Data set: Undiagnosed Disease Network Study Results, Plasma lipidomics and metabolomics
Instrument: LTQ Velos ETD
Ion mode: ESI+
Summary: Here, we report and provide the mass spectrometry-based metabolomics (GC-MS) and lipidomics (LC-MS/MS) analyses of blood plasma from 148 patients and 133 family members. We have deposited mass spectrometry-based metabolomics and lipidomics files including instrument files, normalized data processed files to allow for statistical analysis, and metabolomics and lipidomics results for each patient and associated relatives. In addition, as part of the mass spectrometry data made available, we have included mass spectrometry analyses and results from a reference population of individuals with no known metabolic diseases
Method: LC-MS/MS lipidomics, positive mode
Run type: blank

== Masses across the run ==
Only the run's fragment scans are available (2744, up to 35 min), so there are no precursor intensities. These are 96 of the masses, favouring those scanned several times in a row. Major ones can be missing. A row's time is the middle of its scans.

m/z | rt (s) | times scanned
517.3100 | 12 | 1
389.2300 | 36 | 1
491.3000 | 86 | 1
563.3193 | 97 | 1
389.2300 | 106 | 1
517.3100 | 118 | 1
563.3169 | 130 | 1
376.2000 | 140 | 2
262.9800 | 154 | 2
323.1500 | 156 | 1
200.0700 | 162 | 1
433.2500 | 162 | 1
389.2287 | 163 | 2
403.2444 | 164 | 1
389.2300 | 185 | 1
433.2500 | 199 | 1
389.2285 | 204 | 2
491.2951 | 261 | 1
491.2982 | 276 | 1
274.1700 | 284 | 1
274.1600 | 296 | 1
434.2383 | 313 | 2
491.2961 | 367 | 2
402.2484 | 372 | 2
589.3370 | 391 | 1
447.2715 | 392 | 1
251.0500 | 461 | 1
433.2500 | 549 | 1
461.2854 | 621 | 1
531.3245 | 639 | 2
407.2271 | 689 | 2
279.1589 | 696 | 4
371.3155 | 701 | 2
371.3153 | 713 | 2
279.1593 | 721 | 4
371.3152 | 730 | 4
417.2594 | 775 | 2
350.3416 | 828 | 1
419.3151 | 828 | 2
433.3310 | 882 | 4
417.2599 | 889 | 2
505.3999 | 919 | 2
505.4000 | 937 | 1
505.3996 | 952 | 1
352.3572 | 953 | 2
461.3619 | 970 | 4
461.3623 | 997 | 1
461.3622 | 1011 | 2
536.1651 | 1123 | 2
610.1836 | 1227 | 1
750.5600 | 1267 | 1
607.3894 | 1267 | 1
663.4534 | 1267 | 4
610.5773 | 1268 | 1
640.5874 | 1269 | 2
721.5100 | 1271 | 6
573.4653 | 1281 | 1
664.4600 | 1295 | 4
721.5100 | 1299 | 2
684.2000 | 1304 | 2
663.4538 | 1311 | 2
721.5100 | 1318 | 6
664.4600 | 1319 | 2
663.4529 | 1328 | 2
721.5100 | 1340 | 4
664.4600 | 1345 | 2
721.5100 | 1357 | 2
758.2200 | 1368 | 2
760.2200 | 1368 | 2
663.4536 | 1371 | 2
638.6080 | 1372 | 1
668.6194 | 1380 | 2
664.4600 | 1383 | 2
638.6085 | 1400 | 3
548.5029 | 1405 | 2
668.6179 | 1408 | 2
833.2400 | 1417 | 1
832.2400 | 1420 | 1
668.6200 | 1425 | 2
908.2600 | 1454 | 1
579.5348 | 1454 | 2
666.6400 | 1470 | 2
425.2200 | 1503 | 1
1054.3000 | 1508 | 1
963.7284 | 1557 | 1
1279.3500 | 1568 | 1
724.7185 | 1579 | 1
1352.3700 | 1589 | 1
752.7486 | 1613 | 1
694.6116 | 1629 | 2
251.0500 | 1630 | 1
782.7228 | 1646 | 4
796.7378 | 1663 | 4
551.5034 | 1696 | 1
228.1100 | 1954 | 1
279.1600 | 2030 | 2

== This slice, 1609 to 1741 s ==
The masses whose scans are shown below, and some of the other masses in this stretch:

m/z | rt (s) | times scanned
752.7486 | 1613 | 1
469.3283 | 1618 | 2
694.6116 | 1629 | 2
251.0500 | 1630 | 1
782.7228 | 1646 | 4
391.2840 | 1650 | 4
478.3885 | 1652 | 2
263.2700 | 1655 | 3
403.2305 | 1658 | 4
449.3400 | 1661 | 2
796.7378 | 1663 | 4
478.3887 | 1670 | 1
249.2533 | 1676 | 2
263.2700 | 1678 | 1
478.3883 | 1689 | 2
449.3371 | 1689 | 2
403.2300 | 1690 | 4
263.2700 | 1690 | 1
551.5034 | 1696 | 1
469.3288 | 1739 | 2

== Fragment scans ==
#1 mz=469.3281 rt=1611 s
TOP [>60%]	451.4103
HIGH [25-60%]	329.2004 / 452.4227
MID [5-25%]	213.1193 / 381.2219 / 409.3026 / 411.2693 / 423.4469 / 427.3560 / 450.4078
Best ion formula, uncertain: C28H46NaO4+. Another ion of the same compound would help confirm this.

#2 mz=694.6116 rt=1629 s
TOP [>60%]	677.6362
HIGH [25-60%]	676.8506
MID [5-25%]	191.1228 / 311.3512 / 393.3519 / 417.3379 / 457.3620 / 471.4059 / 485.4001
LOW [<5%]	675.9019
Ion formula C46H80NO3+; adduct and structure open. This scan alone may not settle the call. Much of the strong signal is not assigned to this ion.

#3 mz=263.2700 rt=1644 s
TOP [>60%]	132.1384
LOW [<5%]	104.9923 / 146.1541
Best ion formula, uncertain: C14H35N2O2+.
Annotated peaks: m/z 132.1384 C7H18NO+

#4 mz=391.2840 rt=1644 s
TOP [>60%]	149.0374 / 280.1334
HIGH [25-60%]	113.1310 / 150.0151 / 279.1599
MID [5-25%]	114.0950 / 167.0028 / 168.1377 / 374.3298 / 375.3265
Best ion formula, uncertain: C24H39O4+. Much of the strong signal is not assigned to this ion.

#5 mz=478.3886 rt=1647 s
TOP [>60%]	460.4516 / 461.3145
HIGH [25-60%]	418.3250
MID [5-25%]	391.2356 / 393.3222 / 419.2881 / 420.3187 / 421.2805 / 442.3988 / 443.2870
Best ion formula, uncertain: C29H52NO4+. This scan alone may not settle the call. Much of the strong signal is not assigned to this ion.

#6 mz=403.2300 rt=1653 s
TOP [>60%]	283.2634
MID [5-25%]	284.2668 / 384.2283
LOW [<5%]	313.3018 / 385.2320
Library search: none. Tentative formulas, best first: C24H35O3S+ 0.21.

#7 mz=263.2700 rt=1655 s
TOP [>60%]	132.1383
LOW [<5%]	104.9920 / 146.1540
Best ion formula, uncertain: C14H35N2O2+.
Annotated peaks: m/z 132.1383 C7H18NO+

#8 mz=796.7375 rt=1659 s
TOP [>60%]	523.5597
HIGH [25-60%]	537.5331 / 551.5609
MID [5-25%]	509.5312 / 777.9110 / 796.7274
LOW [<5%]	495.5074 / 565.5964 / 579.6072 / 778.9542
Best ion formula, uncertain: C49H98NO6+. Much of the strong signal is not assigned to this ion.

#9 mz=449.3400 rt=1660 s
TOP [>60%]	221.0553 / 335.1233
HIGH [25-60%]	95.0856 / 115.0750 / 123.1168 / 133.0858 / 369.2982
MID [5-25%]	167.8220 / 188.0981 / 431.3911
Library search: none. No confident formula. Small ions: 133.0858 C6H13O3+, 123.1168 C9H15+, 115.0750 C6H11O2+, 95.0856 C7H11+. Commonly read as 133.0858 (polyethylene glycol unit), though other structures fit.

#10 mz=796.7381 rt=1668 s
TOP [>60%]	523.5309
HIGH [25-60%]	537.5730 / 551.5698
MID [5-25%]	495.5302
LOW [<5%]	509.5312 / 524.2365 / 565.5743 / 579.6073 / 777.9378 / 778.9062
Best ion formula, uncertain: C49H98NO6+.
Annotated peaks: m/z 579.6073 C39H79O2+

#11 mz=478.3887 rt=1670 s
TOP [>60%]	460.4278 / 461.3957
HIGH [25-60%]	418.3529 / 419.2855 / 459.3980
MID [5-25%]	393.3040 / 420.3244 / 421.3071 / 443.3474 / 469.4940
Best ion formula, uncertain: C29H52NO4+. Much of the strong signal is not assigned to this ion.

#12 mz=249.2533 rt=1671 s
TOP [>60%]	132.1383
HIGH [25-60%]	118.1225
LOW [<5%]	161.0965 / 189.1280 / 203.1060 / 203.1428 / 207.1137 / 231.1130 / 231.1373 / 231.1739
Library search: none. No confident formula. Small ions: 132.1383 C7H18NO+, 118.1225 C6H16NO+.

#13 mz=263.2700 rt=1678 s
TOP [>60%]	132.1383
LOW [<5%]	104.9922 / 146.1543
Best ion formula, uncertain: C14H35N2O2+.
Annotated peaks: m/z 132.1383 C7H18NO+

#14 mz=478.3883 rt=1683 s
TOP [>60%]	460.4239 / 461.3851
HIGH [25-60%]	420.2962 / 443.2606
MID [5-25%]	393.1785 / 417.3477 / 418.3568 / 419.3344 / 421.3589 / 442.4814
Best ion formula, uncertain: C29H52NO4+.

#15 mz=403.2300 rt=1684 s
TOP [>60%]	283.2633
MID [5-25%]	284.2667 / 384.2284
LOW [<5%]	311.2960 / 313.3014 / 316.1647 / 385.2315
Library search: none. Tentative formulas, best first: C24H35O3S+ 0.13.

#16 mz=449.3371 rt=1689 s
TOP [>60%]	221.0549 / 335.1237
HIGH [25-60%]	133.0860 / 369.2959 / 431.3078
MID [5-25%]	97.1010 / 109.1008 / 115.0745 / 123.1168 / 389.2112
Best ion formula, uncertain: C26H45N2O4+. This scan alone may not settle the call.

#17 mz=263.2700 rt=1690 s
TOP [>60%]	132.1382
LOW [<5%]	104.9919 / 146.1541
Best ion formula, uncertain: C14H35N2O2+.
Annotated peaks: m/z 132.1382 C7H18NO+

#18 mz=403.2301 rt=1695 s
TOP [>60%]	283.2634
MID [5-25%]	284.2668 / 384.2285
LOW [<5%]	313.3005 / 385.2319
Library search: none. Tentative formulas, best first: C24H35O3S+ 0.20.

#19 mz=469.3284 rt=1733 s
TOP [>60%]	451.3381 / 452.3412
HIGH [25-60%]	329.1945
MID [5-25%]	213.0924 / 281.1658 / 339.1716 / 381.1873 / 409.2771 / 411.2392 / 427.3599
Best ion formula, uncertain: C28H46NaO4+. Another ion of the same compound would help confirm this.

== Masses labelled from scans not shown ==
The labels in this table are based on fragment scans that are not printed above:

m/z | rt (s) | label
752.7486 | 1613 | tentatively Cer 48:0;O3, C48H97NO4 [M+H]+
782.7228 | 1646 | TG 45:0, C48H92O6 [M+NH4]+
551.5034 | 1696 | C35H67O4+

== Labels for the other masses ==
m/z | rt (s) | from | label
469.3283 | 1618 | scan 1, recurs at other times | tentatively C28H46NaO4+ (perhaps background, or a peak's tail)
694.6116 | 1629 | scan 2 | probably C46H80NO3+ (the spectrum may be mixed)
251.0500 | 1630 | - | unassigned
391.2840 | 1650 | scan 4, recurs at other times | tentatively C24H39O4+ (the spectrum may be mixed) (perhaps background, or a peak's tail)
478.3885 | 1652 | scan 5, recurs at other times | tentatively C29H52NO4+ (the spectrum may be mixed) (perhaps background, or a peak's tail)
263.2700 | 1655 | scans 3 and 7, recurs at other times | tentatively C14H35N2O2+ (perhaps background, or a peak's tail)
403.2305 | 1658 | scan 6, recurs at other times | unassigned (perhaps background, or a peak's tail)
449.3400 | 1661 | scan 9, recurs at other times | unassigned (perhaps background, or a peak's tail)
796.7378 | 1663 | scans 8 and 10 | tentatively C49H98NO6+ (the spectrum may be mixed)
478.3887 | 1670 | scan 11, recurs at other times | tentatively C29H52NO4+ (the spectrum may be mixed) (perhaps background, or a peak's tail)
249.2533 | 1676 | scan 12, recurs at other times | unassigned (perhaps background, or a peak's tail)
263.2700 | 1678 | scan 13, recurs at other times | tentatively C14H35N2O2+ (perhaps background, or a peak's tail)
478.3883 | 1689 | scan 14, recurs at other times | tentatively C29H52NO4+ (perhaps background, or a peak's tail)
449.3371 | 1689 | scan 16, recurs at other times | tentatively C26H45N2O4+ (perhaps background, or a peak's tail)
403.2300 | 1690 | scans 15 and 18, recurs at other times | unassigned (perhaps background, or a peak's tail)
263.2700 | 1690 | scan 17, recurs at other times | tentatively C14H35N2O2+ (perhaps background, or a peak's tail)
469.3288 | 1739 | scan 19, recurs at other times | tentatively C28H46NaO4+ (perhaps background, or a peak's tail)